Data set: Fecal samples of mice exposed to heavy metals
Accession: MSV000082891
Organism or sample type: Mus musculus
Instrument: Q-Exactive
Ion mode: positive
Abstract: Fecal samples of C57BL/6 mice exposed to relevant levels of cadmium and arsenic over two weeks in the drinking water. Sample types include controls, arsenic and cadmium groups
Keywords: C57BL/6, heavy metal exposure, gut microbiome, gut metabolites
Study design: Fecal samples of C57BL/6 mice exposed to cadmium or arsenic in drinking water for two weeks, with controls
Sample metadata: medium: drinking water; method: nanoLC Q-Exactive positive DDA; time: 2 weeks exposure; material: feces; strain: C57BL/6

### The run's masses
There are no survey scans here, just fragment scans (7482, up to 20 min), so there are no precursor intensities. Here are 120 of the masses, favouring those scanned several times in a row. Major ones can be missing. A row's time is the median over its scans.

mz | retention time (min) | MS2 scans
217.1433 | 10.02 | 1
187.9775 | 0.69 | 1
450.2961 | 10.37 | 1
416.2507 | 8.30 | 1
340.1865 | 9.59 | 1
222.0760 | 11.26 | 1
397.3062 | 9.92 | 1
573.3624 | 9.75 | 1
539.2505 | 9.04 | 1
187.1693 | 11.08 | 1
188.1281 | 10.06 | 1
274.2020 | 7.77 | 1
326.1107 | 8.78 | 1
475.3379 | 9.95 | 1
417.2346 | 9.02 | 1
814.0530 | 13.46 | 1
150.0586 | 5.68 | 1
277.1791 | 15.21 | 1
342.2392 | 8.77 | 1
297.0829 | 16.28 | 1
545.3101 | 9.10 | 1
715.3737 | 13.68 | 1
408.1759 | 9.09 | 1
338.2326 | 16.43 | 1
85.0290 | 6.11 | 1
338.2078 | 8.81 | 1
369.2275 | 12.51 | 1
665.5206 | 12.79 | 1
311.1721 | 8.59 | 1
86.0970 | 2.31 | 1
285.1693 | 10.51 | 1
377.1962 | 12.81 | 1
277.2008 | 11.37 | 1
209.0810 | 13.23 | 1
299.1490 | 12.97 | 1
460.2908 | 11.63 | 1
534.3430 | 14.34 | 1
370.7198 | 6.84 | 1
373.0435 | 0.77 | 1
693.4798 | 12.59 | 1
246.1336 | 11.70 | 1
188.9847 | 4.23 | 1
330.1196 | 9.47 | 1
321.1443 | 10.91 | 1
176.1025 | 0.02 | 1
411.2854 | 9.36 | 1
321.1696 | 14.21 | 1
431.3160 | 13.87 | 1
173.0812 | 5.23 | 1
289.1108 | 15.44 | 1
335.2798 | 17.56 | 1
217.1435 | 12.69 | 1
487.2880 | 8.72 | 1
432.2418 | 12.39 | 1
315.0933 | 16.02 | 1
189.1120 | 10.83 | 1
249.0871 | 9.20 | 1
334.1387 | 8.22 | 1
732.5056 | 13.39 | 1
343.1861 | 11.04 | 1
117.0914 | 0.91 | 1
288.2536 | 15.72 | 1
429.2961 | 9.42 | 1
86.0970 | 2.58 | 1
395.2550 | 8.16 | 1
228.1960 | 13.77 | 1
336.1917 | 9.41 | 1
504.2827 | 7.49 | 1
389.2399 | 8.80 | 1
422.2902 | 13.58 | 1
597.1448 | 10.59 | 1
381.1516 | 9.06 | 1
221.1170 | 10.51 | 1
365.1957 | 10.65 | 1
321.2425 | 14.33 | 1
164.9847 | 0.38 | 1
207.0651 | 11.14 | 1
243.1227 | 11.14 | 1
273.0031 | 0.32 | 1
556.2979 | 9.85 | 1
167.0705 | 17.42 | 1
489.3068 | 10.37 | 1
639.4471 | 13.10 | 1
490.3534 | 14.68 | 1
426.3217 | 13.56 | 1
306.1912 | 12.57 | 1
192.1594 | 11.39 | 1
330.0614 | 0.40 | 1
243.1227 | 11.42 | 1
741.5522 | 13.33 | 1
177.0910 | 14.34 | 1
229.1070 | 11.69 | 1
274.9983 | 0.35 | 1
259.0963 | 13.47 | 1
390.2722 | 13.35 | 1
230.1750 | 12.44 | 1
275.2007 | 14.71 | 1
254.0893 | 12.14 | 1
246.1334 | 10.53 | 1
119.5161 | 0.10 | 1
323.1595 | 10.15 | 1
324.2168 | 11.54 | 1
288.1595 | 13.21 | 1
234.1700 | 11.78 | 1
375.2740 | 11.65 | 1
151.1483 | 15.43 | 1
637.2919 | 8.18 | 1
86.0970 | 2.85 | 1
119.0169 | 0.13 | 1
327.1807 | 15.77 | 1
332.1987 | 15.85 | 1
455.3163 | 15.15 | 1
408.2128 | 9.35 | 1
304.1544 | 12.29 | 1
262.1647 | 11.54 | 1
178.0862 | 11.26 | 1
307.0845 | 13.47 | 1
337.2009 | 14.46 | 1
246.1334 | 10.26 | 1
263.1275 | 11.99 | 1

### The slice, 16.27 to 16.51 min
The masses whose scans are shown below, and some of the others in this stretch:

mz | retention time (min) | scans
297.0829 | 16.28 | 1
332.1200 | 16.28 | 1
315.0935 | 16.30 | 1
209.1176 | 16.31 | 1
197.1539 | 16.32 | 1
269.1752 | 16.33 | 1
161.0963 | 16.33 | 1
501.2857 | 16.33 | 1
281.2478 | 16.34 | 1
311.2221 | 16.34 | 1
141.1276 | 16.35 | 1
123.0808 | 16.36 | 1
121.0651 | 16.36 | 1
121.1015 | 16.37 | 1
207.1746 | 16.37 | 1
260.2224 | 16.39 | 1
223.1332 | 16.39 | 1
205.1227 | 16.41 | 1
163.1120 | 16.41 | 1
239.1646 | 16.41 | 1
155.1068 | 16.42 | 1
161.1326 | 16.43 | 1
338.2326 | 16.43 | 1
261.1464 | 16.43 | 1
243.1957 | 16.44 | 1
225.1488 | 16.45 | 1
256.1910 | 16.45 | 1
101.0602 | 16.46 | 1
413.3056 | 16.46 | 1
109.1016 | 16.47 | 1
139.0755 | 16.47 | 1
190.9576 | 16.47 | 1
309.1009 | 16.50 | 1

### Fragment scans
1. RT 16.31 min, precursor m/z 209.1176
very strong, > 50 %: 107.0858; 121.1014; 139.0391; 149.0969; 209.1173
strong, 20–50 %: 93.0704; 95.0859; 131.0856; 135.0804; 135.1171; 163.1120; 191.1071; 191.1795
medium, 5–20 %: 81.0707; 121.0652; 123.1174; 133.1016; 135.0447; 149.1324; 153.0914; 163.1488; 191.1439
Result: Ion formula C12H17O3+; adduct and structure open.

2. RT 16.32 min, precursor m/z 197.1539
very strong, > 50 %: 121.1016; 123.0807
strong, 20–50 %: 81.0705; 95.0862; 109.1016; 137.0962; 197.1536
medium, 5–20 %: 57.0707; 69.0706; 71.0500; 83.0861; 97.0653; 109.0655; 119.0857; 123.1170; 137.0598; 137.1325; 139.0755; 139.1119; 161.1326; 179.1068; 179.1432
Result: Ion formula C12H21O2+; adduct and structure open.

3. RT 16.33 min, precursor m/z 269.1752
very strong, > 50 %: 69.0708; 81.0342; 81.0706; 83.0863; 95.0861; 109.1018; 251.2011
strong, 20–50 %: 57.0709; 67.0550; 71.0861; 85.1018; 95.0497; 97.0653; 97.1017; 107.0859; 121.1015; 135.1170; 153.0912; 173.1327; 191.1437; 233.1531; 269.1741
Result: Ion formula C15H25O4+; adduct and structure open.

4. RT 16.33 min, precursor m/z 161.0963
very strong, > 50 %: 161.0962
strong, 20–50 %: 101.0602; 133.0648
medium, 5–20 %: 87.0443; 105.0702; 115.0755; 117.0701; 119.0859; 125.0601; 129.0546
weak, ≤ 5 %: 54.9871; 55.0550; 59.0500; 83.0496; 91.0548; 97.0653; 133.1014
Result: Ion formula C11H13O+; adduct and structure open.
Structure candidates for C11H14O2 [M+H-H2O]+, most likely first:
  3-(4-ethylphenyl)propanoic Acid, CCc1ccc(CCC(=O)O)cc1 (11%)
  Ethyl 3-phenylpropionate, CCOC(=O)CCc1ccccc1 (4%)
  not listed (85%)

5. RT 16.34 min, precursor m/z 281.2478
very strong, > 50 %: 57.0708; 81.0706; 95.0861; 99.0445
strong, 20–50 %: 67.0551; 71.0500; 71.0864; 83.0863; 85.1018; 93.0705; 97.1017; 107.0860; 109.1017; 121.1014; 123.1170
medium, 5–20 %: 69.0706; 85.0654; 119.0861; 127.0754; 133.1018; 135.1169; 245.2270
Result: Ion formula C18H33O2+; adduct and structure open.
Structure candidates for C18H32O2 [M+H]+, most likely first:
  octadec-9-ene-2,5-dione, CCCCCCCCC=CCCCC(=O)CCC(C)=O (6%)
  not listed (94%)

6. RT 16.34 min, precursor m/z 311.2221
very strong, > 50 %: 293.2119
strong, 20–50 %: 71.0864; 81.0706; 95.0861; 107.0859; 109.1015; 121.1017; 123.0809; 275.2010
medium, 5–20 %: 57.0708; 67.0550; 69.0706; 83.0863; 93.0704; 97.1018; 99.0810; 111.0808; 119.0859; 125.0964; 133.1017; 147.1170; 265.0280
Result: Ion formula C18H31O4+; adduct and structure open.

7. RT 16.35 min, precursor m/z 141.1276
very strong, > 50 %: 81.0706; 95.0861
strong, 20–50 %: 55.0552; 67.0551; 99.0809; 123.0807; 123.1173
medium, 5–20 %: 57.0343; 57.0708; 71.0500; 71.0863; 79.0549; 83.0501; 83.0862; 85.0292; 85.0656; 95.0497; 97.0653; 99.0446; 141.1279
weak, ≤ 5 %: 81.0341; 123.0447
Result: Fragment formulas: 95.0861 C7H11+, 81.0706 C6H9+. Ion formula C9H17O+; adduct and structure open.

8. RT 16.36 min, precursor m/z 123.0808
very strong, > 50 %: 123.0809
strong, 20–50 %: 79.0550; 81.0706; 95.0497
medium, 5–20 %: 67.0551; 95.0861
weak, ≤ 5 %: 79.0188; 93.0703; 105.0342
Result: C8H11O+; most likely C8H10O as [M+H]+. No structure assigned.
Structure candidates for C8H10O [M+H]+, most likely first:
  4-Ethylphenol, CCc1ccc(O)cc1 (14%)
  1-Phenylethanol, CC(O)c1ccccc1 (7%)
  2-Ethylphenol, CCc1ccccc1O (4%)
  2-Methylbenzyl alcohol, Cc1ccccc1CO (3%)
  not listed (72%)

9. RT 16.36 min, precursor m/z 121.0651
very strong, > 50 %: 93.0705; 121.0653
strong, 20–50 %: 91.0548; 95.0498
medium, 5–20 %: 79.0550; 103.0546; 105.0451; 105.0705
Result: Fragment formulas: 95.0498 C6H7O+, 93.0705 C7H9+, 91.0548 C7H7+. Ion formula C8H9O+; adduct and structure open. Class: Benzene and substituted derivatives.

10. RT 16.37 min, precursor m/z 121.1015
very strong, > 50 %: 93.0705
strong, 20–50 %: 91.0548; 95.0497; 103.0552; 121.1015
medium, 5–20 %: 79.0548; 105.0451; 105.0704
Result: Fragment formulas: 93.0705 C7H9+, 91.0548 C7H7+. Ion formula C9H13+; adduct and structure open.
Structure candidates for C9H14O [M+H-H2O]+, most likely first:
  2-methylocta-3,5,7-trien-2-ol, C=CC=CC=CC(C)(C)O (6%)
  nona-3,5,7-trien-2-ol, CC=CC=CC=CC(C)O (6%)
  2,6-dimethylhept-5-en-3-yn-2-ol, CC(C)=CC#CC(C)(C)O (4%)
  not listed (84%)

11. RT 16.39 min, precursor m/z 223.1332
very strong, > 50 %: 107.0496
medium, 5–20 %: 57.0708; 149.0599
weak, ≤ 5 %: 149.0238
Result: C13H19O3+; most likely C13H18O3 as [M+H]+. No structure assigned.
Structure candidates for C13H18O3 [M+H]+, most likely first:
  2-methylpropyl 3-(4-hydroxyphenyl)propanoate, CC(C)COC(=O)CCc1ccc(O)cc1 (19%)
  not listed (81%)

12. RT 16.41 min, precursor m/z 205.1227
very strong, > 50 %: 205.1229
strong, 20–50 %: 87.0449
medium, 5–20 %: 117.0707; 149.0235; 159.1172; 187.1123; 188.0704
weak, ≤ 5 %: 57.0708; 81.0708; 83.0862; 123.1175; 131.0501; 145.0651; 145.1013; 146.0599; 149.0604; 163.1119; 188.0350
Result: Ion formula C13H17O2+; adduct and structure open.

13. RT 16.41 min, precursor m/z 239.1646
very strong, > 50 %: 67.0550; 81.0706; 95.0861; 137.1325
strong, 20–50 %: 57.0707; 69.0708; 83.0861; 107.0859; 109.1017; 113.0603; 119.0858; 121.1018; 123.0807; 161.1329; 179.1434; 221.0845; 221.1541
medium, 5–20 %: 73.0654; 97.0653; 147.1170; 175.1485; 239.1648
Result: Ion formula C14H23O3+; adduct and structure open.
Structure candidates for C14H22O3 [M+H]+, most likely first:
  geranyl acetoacetate, CC(=O)CC(=O)OCC=C(C)CCC=C(C)C (17%)
  7,11-dimethyl-3-oxododeca-6,10-dienoic acid, CC(C)=CCCC(C)=CCCC(=O)CC(=O)O (5%)
  not listed (78%)

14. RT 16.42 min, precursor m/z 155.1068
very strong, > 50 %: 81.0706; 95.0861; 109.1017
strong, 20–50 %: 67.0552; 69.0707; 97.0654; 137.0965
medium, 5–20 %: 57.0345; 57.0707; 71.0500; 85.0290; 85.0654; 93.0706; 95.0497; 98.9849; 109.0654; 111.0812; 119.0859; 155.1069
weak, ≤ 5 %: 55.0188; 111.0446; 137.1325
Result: Assigned product ions: 109.1017 C8H13+, 95.0861 C7H11+, 81.0706 C6H9+. C9H15O2+; most likely C9H14O2 as [M+H]+. No structure assigned.
Structure candidates for C9H14O2 [M+H]+, most likely first:
  5-pent-1-enyloxolan-2-one, CCCC=CC1CCC(=O)O1 (21%)
  not listed (79%)

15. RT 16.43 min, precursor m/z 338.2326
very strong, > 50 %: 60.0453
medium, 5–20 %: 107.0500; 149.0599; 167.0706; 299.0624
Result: Peaks explained: 167.0706 C9H11O3+, 149.0599 C9H9O2+, 107.0500 C7H7O+, 60.0453 C2H6NO+. Ion formula C19H32NO4+; adduct and structure open.

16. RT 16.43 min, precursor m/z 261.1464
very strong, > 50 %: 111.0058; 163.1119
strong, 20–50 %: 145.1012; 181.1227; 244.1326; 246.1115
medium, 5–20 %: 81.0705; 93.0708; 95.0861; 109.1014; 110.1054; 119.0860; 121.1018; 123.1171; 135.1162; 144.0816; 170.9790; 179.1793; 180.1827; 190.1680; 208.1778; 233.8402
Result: Ion formula C14H22NaO3+; adduct and structure open. Another ion of the same compound would help confirm this.

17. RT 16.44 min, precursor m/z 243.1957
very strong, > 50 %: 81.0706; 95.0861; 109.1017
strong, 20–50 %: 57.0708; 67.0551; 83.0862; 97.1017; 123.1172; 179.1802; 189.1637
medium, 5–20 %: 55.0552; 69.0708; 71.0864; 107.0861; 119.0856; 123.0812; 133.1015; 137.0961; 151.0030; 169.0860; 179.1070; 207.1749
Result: Assigned ions: 123.1172 C9H15+, 109.1017 C8H13+, 95.0861 C7H11+, 81.0706 C6H9+. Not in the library, but it fragments like Nephrosteranic acid (CCCCCCCCCCCC1OC(=O)C(C)C1C(=O)O) offset by -56.0262 = -C3H4O. That gives C14H26O3 ([M+H]+). Treat the relationship as a lead only.

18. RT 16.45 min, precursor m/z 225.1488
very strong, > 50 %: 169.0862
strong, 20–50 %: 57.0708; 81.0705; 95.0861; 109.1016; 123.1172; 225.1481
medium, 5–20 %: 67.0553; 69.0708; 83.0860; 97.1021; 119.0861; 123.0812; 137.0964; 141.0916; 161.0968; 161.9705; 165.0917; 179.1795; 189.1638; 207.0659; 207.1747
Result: C13H21O3+; most likely C13H20O3 as [M+H]+. No structure assigned.

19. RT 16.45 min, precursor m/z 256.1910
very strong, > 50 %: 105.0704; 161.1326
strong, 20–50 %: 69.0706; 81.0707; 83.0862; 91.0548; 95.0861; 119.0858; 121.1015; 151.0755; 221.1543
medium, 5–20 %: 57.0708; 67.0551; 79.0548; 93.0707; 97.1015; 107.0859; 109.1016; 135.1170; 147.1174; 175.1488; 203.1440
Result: C14H26NO3+; most likely C14H22O3 as [M+NH4]+. No structure assigned.

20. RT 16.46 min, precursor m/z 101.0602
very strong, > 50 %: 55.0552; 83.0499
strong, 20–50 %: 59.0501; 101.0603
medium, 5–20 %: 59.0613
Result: Ion formula C5H9O2+; adduct and structure open. Class: Lactones.

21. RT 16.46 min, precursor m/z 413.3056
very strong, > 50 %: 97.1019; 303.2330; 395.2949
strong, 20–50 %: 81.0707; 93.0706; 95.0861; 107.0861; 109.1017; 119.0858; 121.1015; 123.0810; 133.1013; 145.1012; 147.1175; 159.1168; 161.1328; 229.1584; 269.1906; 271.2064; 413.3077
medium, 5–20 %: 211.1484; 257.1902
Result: Ion formula C27H41O3+; adduct and structure open. Class: Steroids and steroid derivatives.

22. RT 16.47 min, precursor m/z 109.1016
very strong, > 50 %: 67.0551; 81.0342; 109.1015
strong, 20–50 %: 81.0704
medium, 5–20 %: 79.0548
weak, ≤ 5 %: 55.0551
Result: Ion formula C8H13+; adduct and structure open.

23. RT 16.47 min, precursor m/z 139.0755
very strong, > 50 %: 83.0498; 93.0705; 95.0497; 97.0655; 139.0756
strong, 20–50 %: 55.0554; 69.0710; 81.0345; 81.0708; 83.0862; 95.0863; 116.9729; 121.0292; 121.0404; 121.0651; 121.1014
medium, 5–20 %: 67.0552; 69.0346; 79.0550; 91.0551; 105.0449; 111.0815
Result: C8H11O2+; most likely C8H10O2 as [M+H]+. No structure assigned.

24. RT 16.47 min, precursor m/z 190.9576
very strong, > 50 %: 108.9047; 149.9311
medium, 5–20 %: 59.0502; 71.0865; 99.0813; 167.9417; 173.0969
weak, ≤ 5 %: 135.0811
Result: Unassigned.

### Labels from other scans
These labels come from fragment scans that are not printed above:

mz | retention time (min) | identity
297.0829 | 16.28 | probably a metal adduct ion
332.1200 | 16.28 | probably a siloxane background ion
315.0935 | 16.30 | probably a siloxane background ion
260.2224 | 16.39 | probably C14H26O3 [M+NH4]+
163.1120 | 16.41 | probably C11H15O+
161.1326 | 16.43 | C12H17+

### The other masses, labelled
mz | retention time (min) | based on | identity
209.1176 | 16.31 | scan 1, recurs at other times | C12H17O3+ (perhaps background, or a peak's tail)
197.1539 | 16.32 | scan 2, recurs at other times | C12H21O2+ (perhaps background, or a peak's tail)
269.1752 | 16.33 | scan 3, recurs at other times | C15H25O4+ (perhaps background, or a peak's tail)
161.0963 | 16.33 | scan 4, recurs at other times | C11H13O+ (perhaps background, or a peak's tail)
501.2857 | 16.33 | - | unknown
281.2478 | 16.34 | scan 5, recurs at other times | C18H33O2+ (perhaps background, or a peak's tail)
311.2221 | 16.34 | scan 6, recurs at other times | C18H31O4+ (perhaps background, or a peak's tail)
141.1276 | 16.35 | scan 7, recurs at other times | C9H17O+ (perhaps background, or a peak's tail)
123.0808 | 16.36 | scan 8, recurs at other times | probably C8H10O [M+H]+ (perhaps background, or a peak's tail)
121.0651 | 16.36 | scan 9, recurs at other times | C8H9O+ (perhaps background, or a peak's tail)
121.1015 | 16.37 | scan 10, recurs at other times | C9H13+ (perhaps background, or a peak's tail)
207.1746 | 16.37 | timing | probably [M+H-2H2O]+ of the molecule that gives 260.2224 (C14H26O3)
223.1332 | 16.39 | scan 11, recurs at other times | probably C13H18O3 [M+H]+ (perhaps background, or a peak's tail)
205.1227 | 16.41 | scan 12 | C13H17O2+
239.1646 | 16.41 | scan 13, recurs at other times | C14H23O3+ (perhaps background, or a peak's tail)
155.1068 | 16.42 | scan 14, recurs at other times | probably C9H14O2 [M+H]+ (perhaps background, or a peak's tail)
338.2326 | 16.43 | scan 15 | C19H32NO4+
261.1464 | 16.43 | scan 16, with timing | probably [M+Na]+ of the molecule that gives 256.1910 (C14H22O3)
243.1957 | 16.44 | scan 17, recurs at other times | probably C14H26O3 [M+H]+ (perhaps background, or a peak's tail)
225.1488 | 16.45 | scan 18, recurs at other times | probably C13H20O3 [M+H]+ (perhaps background, or a peak's tail)
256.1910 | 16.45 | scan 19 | probably C14H22O3 [M+NH4]+
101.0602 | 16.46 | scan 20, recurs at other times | C5H9O2+ (perhaps background, or a peak's tail)
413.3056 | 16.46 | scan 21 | C27H41O3+
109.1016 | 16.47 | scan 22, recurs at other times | C8H13+ (perhaps background, or a peak's tail)
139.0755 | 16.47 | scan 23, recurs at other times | probably C8H10O2 [M+H]+ (perhaps background, or a peak's tail)
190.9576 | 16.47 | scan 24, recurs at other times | unknown (perhaps background, or a peak's tail)
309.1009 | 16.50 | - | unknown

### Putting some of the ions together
- At 16.39 min, 2 masses probably come from one molecule, C14H26O3: 260.2224 [M+NH4]+ and 207.1746 [M+H-2H2O]+.
- At 16.45 min, 2 masses probably come from one molecule, C14H22O3: 256.1910 [M+NH4]+ and 261.1464 [M+Na]+.